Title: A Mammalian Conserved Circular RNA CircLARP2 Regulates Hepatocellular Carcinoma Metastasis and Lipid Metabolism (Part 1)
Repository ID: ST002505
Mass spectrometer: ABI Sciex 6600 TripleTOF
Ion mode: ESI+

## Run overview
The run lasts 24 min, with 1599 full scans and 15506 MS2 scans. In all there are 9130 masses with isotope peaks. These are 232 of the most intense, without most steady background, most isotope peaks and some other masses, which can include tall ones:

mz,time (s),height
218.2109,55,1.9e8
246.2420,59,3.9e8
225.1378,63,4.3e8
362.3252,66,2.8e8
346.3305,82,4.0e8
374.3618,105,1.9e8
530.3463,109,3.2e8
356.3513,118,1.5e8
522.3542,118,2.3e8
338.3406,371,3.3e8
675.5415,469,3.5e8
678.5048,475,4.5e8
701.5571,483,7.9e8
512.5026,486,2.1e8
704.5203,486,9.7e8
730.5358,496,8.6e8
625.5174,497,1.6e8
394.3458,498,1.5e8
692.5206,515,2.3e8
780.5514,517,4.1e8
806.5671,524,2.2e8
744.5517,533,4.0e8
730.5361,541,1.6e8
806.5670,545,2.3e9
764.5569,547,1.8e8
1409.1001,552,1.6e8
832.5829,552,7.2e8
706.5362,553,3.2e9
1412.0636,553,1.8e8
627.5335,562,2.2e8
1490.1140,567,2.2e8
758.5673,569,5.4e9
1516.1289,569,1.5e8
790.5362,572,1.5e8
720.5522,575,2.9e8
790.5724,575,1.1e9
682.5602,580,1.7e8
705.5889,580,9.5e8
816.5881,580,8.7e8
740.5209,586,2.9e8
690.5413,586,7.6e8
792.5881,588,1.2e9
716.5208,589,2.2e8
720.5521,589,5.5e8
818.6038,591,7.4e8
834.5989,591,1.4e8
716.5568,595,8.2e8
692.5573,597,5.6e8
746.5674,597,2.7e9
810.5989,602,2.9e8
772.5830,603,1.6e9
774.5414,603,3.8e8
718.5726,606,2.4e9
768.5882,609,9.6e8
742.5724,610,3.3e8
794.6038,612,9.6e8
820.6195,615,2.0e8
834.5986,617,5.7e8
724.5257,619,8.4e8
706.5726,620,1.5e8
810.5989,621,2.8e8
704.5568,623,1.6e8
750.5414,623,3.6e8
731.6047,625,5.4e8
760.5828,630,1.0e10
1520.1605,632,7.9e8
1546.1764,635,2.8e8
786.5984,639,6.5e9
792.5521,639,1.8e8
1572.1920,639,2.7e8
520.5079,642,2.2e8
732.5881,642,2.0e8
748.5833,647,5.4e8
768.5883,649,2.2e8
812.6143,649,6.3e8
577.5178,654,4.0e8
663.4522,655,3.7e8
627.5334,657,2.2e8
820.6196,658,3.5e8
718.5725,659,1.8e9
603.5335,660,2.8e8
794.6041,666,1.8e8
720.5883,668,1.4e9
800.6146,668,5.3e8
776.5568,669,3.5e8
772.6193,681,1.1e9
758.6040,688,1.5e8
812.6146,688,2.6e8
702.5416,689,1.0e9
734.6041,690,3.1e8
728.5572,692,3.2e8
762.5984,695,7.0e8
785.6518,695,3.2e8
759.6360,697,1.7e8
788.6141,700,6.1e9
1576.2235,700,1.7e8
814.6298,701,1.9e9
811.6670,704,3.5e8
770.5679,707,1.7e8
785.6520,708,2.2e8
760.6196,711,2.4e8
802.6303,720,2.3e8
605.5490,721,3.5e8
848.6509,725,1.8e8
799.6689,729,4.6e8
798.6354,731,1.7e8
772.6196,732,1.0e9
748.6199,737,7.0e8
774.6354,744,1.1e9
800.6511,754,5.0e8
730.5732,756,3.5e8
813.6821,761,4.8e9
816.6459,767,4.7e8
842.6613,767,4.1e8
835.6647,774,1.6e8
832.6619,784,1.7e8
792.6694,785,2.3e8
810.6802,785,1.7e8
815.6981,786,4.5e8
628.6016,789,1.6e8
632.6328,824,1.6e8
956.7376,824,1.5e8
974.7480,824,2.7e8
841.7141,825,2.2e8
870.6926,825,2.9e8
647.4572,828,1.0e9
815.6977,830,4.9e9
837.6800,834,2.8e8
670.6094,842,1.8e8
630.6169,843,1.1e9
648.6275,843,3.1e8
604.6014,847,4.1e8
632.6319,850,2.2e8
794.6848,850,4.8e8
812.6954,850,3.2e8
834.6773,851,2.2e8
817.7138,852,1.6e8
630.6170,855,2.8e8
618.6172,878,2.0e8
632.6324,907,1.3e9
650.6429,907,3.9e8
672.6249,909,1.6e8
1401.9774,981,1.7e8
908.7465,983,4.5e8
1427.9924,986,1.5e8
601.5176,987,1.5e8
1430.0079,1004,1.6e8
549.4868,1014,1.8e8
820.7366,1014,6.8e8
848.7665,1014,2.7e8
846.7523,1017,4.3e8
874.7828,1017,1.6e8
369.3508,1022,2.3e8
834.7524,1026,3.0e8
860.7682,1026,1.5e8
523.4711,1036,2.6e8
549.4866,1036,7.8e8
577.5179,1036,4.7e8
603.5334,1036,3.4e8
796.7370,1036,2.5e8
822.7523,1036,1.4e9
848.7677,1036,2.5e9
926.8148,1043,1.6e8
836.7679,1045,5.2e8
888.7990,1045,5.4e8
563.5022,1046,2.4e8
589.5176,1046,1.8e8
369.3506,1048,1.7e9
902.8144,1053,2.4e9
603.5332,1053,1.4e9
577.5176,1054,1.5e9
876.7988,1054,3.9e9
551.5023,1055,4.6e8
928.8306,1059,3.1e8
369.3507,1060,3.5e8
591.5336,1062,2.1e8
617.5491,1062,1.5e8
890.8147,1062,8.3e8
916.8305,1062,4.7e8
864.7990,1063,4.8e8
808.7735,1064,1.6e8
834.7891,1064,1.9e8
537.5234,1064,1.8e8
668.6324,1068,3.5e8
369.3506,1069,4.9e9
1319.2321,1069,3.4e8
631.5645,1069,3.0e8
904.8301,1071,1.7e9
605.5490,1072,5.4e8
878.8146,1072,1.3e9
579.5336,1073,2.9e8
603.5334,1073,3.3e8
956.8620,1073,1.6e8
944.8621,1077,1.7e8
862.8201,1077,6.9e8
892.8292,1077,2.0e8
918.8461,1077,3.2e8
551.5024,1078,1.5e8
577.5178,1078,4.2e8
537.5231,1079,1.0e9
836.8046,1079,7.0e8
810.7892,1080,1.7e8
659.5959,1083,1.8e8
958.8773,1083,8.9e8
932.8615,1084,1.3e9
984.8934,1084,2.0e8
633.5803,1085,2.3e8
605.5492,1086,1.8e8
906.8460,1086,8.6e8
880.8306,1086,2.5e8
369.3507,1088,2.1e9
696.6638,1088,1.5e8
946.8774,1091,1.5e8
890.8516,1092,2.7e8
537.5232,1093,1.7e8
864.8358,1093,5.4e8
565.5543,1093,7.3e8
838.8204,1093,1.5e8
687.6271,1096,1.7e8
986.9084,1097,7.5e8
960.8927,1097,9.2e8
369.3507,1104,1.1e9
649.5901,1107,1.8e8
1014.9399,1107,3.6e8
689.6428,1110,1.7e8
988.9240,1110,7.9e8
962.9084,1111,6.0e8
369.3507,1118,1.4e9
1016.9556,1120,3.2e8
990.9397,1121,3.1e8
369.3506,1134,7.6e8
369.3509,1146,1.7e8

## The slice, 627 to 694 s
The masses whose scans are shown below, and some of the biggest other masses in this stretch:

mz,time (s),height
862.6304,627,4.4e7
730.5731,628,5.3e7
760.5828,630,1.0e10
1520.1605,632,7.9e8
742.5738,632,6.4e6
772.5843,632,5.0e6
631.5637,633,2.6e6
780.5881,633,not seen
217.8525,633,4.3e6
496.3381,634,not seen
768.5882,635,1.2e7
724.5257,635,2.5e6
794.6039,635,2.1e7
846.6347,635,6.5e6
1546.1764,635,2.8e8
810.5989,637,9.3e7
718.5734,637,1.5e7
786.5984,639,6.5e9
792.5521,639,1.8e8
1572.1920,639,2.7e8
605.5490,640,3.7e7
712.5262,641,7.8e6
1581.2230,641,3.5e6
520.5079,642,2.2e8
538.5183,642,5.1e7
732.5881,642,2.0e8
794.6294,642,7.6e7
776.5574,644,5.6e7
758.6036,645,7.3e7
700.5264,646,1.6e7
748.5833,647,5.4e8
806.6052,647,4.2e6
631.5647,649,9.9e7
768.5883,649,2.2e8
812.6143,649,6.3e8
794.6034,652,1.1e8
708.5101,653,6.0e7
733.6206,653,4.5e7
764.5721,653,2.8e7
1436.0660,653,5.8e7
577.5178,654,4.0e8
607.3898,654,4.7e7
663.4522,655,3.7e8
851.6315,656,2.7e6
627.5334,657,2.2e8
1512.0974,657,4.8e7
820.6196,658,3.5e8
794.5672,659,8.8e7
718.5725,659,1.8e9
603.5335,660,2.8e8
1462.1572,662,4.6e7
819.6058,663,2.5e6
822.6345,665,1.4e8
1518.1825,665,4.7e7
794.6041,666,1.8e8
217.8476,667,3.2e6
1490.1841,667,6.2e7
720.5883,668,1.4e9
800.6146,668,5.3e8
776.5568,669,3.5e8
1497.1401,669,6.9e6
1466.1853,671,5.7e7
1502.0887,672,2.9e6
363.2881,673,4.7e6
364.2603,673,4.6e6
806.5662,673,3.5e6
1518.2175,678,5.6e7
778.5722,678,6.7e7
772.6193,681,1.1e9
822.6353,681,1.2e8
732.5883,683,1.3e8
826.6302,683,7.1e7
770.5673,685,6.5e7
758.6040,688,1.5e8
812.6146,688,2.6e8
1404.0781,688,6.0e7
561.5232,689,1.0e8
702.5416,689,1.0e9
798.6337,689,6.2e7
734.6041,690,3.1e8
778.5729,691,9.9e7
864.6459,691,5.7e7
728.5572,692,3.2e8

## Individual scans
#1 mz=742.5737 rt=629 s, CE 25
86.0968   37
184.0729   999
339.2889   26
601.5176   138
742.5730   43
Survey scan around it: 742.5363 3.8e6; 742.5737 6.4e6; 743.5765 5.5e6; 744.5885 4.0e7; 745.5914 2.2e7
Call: Level 3: PC O-34:3 | C42H80NO7P | [M+H]+.
Peaks:
- 184.0729 C5H15NO4P+
- 601.5176 C39H69O4+
- 742.5730 C42H81NO7P+ precursor

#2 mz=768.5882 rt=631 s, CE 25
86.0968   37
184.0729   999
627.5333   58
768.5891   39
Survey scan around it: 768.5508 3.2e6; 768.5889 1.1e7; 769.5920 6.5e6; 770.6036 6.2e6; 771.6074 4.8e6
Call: [M+H]+ of PC O-36:4, C44H82NO7P (rule-based lipid annotation).
Peaks:
- 184.0729 C5H15NO4P+
- 627.5333 C41H71O4+
- 768.5891 C44H83NO7P+ precursor

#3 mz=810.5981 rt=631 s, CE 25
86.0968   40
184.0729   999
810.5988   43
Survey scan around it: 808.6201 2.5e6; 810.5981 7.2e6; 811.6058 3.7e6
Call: Ion C46H85NO8P+, likely [M+H]+ of C46H84NO8P; structure open.
Peaks:
- 184.0729 C5H15NO4P+
- 810.5988 C46H85NO8P+ precursor

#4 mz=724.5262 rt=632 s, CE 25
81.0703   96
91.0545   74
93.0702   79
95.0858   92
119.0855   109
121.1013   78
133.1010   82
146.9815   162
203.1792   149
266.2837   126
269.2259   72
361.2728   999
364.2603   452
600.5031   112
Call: Ion formula C41H75NO7P+; adduct and structure open. Likely class: Glycerophospholipids.
Peaks:
- 81.0703 C6H9+
- 91.0545 C7H7+
- 93.0702 C7H9+
- 95.0858 C7H11+
- 119.0855 C9H11+
- 121.1013 C9H13+
- 133.1010 C10H13+
- 203.1792 C15H23+
- 266.2837 C18H36N+
- 269.2259 C20H29+
- 361.2728 C23H37O3+
- 364.2603 C18H39NO4P+

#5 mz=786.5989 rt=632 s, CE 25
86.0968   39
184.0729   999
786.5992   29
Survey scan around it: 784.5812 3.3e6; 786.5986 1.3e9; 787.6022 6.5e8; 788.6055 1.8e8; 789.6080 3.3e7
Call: Ion formula C44H85NO8P+; adduct and structure open.
Peaks:
- 184.0729 C5H15NO4P+
- 786.5992 C44H85NO8P+ precursor

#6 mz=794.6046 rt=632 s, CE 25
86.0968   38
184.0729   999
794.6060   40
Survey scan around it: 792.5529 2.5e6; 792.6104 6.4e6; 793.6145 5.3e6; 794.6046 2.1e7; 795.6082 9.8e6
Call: Ion C46H85NO7P+, likely [M+H]+ of C46H84NO7P; structure open.
Peaks:
- 184.0729 C5H15NO4P+
- 794.6060 C46H85NO7P+ precursor

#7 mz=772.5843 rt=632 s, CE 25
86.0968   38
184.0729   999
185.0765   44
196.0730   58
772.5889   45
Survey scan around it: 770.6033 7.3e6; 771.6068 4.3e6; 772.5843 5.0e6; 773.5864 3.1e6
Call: Ion formula C43H83NO8P+; adduct and structure open.
Peaks:
- 184.0729 C5H15NO4P+
- 196.0730 C6H15NO4P+
- 772.5889 C43H83NO8P+ precursor

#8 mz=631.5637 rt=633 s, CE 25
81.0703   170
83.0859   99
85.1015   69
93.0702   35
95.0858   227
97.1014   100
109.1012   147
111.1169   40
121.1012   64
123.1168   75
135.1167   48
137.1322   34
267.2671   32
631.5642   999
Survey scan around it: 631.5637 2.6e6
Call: Ion C41H75O4+, likely [M+H-H2O]+ of C41H76O5; structure open. Likely class: Glycerolipids.
Peaks:
- 81.0703 C6H9+
- 83.0859 C6H11+
- 85.1015 C6H13+
- 93.0702 C7H9+
- 95.0858 C7H11+
- 97.1014 C7H13+
- 109.1012 C8H13+
- 111.1169 C8H15+
- 121.1012 C9H13+
- 123.1168 C9H15+
- 135.1167 C10H15+
- 137.1322 C10H17+
- 631.5642 C41H75O4+ precursor

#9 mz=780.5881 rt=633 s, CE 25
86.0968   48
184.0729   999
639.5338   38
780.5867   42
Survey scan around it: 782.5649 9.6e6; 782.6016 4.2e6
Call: Ion formula C45H83NO7P+; adduct and structure open. Likely class: Glycerophospholipids.
Peaks:
- 86.0968 C5H12N+
- 184.0729 C5H15NO4P+
- 780.5867 C45H83NO7P+ precursor

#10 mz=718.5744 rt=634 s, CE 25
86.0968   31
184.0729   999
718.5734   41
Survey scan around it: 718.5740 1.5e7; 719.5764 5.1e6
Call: Ion C40H81NO7P+, likely [M+H]+ of C40H80NO7P; structure open.
Peaks:
- 184.0729 C5H15NO4P+
- 718.5734 C40H81NO7P+ precursor

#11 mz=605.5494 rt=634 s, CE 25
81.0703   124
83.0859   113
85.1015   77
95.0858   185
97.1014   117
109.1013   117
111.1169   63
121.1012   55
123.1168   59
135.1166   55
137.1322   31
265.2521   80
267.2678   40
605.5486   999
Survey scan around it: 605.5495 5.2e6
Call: Ion formula C39H73O4+; adduct and structure open.
Peaks:
- 81.0703 C6H9+
- 83.0859 C6H11+
- 85.1015 C6H13+
- 95.0858 C7H11+
- 97.1014 C7H13+
- 109.1013 C8H13+
- 111.1169 C8H15+
- 121.1012 C9H13+
- 123.1168 C9H15+
- 135.1166 C10H15+
- 137.1322 C10H17+
- 265.2521 C18H33O+
- 267.2678 C18H35O+
- 605.5486 C39H73O4+ precursor

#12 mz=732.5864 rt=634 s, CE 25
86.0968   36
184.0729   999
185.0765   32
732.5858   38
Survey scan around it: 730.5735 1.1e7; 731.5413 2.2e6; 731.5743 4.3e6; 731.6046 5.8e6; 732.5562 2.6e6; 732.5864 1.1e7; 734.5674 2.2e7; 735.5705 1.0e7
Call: Ion C41H83NO7P+, likely [M+H]+ of C41H82NO7P; structure open.
Peaks:
- 184.0729 C5H15NO4P+
- 732.5858 C41H83NO7P+ precursor

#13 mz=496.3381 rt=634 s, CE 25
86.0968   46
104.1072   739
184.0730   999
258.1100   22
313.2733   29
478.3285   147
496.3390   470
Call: LPC 16:0, C24H50NO7P, [M+H]+; lysophosphatidylcholine by its class-specific fragments.
Peaks:
- 86.0968 C5H12N+
- 104.1072 C5H14NO+
- 184.0730 C5H15NO4P+
- 478.3285 C24H49NO6P+ (H2O lost)
- 496.3390 C24H51NO7P+ precursor

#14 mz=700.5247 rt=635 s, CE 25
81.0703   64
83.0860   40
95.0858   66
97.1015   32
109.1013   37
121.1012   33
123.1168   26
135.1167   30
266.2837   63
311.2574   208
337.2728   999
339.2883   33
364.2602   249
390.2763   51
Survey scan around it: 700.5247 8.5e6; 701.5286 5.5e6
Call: [M+H]+ of PE O-34:3, C39H74NO7P; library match, given at the level the spectrum supports. Sum composition; the individual chains are not resolved.
Peaks:
- 95.0858 C7H11+
- 97.1015 C7H13+
- 109.1013 C8H13+
- 121.1012 C9H13+
- 123.1168 C9H15+
- 135.1167 C10H15+
- 266.2837 C18H36N+
- 311.2574 C19H35O3+
- 364.2602 C18H39NO4P+

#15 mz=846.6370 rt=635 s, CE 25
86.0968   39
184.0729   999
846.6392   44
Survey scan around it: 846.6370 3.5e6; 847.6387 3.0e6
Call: Ion C50H89NO7P+, likely [M+H]+ of C50H88NO7P; structure open.
Peaks:
- 184.0729 C5H15NO4P+
- 846.6392 C50H89NO7P+ precursor

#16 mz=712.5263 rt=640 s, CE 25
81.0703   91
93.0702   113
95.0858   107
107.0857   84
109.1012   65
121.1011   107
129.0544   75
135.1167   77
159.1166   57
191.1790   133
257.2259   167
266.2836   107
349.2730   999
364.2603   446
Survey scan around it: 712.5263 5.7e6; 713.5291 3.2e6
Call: Ion formula C40H75NO7P+; adduct and structure open.
Peaks:
- 81.0703 C6H9+
- 93.0702 C7H9+
- 95.0858 C7H11+
- 107.0857 C8H11+
- 109.1012 C8H13+
- 121.1011 C9H13+
- 129.0544 C6H9O3+
- 135.1167 C10H15+
- 159.1166 C12H15+
- 191.1790 C14H23+
- 257.2259 C19H29+
- 266.2836 C18H36N+
- 349.2730 C22H37O3+
- 364.2603 C18H39NO4P+

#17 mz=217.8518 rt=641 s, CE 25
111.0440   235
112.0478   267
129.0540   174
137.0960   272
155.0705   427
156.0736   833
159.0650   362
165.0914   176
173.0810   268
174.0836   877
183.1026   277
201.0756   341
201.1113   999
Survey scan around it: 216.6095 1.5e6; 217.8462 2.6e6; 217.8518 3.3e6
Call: Unassigned.

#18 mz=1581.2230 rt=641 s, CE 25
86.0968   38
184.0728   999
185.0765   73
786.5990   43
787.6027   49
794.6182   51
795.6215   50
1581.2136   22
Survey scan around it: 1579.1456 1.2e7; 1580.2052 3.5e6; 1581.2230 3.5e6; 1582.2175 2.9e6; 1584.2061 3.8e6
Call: Tentatively the lipid PE O-40:4 (C45H84NO7P, [2M+NH4]+). Another ion of the same compound would help confirm this.
Peaks:
- 184.0728 C5H15NO4P+
- 1581.2136 C90H172N3O14P2+ precursor

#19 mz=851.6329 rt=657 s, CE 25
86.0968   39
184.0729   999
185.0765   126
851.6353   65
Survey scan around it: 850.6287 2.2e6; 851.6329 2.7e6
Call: Best ion formula, uncertain: C49H89NO8P+.

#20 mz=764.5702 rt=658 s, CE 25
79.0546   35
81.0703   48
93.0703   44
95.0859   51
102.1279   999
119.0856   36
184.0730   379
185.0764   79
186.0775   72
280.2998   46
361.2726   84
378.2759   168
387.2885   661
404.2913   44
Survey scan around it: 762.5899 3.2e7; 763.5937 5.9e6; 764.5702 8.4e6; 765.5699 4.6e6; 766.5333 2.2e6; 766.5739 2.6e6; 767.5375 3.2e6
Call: Fragments with one fitting formula: 102.1279 C6H16N+, 95.0859 C7H11+.

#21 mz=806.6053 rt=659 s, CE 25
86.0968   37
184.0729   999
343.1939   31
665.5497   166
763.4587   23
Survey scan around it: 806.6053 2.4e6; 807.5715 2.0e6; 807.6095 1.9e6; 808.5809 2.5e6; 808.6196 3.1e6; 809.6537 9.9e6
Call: Best ion formula, uncertain: C47H85NO7P+.
Peaks:
- 184.0729 C5H15NO4P+

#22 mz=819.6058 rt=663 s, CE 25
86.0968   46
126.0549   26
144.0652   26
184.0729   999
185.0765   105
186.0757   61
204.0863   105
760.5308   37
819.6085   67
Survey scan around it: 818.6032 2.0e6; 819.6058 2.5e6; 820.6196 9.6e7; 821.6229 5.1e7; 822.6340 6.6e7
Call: Tentatively the lipid PC O-40:7 (C48H84NO7P, [M+H]+). What was isolated is the M+1 isotope of that ion.

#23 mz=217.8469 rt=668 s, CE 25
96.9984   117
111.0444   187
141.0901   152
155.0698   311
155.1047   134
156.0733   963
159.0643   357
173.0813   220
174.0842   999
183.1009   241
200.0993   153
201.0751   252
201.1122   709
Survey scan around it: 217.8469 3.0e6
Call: No annotation.

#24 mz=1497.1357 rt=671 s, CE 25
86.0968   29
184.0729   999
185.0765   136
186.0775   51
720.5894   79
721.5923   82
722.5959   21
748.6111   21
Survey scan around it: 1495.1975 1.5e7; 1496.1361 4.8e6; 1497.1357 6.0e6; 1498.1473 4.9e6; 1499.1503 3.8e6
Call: Best ion formula, uncertain: C84H160N3O14P2+.
Peaks:
- 184.0729 C5H15NO4P+

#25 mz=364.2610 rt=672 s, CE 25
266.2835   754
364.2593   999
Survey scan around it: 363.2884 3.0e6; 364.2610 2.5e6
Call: Likely the lipid SPBP 18:0;O2 (C18H40NO5P, [M+H-H2O]+).
Peaks:
- 266.2835 C18H36N+ (H3PO4 lost)
- 364.2593 C18H39NO4P+ precursor

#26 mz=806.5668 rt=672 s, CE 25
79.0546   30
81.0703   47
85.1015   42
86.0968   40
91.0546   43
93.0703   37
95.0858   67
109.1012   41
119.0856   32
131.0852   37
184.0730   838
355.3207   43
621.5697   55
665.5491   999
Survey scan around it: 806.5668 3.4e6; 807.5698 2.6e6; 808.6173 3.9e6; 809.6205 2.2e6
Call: Ion formula C46H81NO8P+; adduct and structure open.

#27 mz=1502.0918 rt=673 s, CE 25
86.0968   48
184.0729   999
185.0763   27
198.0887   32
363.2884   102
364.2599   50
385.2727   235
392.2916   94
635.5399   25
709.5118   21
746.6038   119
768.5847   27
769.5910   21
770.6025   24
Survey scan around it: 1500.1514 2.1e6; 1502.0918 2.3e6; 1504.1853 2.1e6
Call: Best ion formula, uncertain: C84H156N2NaO14P2+.
Peaks:
- 86.0968 C5H12N+
- 363.2884 C21H40NaO3+

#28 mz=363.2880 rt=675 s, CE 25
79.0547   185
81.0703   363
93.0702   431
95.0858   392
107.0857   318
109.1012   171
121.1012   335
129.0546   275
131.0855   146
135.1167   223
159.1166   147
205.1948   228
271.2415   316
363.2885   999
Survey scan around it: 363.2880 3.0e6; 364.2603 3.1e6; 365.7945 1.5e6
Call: Likely the lipid MG 20:3 (C23H40O4, [M+H-H2O]+).
Peaks:
- 79.0547 C6H7+
- 81.0703 C6H9+
- 93.0702 C7H9+
- 95.0858 C7H11+
- 107.0857 C8H11+
- 109.1012 C8H13+
- 121.1012 C9H13+
- 129.0546 C6H9O3+
- 131.0855 C10H11+
- 135.1167 C10H15+
- 159.1166 C12H15+
- 205.1948 C15H25+ (C8H14O3 lost)
- 271.2415 C20H31+ (C3H8O3 lost)
- 363.2885 C23H39O3+ precursor

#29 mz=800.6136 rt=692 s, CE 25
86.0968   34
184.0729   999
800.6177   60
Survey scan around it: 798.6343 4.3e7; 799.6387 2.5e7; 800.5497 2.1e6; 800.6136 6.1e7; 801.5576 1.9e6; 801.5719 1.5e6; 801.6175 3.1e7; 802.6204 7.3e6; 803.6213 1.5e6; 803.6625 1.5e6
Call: Ion C45H87NO8P+, likely [M+H]+ of C45H86NO8P; structure open. Likely class: Glycerophospholipids.
Peaks:
- 184.0729 C5H15NO4P+
- 800.6177 C45H87NO8P+ precursor

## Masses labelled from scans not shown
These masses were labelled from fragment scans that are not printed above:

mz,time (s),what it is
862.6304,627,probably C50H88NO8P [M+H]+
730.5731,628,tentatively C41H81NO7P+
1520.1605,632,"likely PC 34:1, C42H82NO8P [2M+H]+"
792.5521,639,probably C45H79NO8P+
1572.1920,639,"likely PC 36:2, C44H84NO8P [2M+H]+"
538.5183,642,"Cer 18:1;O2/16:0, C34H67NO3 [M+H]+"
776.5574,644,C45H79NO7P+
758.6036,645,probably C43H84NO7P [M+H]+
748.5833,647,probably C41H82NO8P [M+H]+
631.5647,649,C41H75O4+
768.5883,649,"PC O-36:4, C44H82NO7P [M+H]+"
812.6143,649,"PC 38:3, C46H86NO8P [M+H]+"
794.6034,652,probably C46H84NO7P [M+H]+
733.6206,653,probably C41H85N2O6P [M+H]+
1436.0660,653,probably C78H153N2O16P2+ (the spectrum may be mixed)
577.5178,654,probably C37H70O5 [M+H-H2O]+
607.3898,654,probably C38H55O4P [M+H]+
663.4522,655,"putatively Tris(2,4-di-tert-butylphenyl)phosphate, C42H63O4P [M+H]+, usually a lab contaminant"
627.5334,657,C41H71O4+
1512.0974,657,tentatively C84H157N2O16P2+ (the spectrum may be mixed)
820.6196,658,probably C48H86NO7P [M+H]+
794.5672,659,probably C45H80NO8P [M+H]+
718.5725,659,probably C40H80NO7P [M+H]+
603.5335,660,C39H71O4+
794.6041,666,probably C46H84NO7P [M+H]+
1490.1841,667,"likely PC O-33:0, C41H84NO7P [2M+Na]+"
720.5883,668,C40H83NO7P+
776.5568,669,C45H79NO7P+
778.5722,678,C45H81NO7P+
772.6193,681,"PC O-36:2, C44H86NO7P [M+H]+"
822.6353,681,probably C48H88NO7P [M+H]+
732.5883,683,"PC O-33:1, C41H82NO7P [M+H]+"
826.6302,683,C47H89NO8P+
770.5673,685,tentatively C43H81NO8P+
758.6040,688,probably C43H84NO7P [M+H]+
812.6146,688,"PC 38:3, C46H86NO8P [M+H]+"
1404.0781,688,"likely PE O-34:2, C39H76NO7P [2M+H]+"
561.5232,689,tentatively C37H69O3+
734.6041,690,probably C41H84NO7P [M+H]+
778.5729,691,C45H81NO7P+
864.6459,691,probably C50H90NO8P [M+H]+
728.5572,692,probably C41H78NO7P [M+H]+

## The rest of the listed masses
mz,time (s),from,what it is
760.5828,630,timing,probably [M+H]+ of the molecule that gives 1520.1605 (likely PC 34:1)
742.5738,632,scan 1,"PC O-34:3, C42H80NO7P [M+H]+"
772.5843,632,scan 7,C43H83NO8P+
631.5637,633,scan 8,probably C41H76O5 [M+H-H2O]+
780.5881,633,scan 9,"C45H83NO7P+ (not in the survey scan, so doubtful)"
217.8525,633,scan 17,unlabelled
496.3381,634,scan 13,"LPC 16:0, C24H50NO7P [M+H]+ (not in the survey scan, so doubtful)"
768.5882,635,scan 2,"PC O-36:4, C44H82NO7P [M+H]+"
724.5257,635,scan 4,C41H75NO7P+
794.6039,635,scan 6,probably C46H84NO7P [M+H]+
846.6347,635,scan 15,probably C50H88NO7P [M+H]+
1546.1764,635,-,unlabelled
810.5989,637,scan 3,probably C46H84NO8P [M+H]+
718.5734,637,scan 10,probably C40H80NO7P [M+H]+
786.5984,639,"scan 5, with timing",probably [M+H]+ of the molecule that gives 1572.1920 (likely PC 36:2)
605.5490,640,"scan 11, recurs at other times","C39H73O4+ (perhaps background, or a peak's tail)"
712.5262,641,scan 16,C40H75NO7P+
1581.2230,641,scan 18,"tentatively PE O-40:4, C45H84NO7P [2M+NH4]+"
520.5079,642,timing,probably [M+H-H2O]+ of the molecule that gives 538.5183 (Cer 18:1;O2/16:0)
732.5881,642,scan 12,probably C41H82NO7P [M+H]+
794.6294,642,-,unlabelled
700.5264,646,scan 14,"putatively PE O-34:3, C39H74NO7P [M+H]+"
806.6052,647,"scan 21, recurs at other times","tentatively C47H85NO7P+ (perhaps background, or a peak's tail)"
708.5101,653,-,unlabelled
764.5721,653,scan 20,unlabelled
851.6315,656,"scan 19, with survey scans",probably an isotope peak of 850.6298
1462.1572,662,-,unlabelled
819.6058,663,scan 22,perhaps an isotope peak of C48H85NO7P+
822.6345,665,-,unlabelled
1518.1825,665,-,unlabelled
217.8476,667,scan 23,unlabelled
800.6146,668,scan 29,probably C45H86NO8P [M+H]+
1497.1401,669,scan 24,tentatively C84H160N3O14P2+
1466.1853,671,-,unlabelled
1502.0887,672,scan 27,tentatively C84H156N2NaO14P2+
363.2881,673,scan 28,"likely MG 20:3, C23H40O4 [M+H-H2O]+"
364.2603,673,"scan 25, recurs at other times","likely SPBP 18:0;O2, C18H40NO5P [M+H-H2O]+ (perhaps background, or a peak's tail)"
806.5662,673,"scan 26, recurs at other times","probably C46H81NO8P+ (perhaps background, or a peak's tail)"
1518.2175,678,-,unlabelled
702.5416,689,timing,probably [M+H]+ of the molecule that gives 1404.0781 (likely PE O-34:2)
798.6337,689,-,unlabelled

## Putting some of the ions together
- At 632 s, 2 masses probably come from one molecule, likely PC 34:1 (C42H82NO8P): 1520.1605 [2M+H]+ and 760.5828 [M+H]+.
- At 639 s, 2 masses probably come from one molecule, likely PC 36:2 (C44H84NO8P): 1572.1920 [2M+H]+ and 786.5984 [M+H]+.
- At 642 s, 2 masses probably come from one molecule, Cer 18:1;O2/16:0 (C34H67NO3): 538.5183 [M+H]+ and 520.5079 [M+H-H2O]+.
- At 688 s, 2 masses probably come from one molecule, likely PE O-34:2 (C39H76NO7P): 1404.0781 [2M+H]+ and 702.5416 [M+H]+.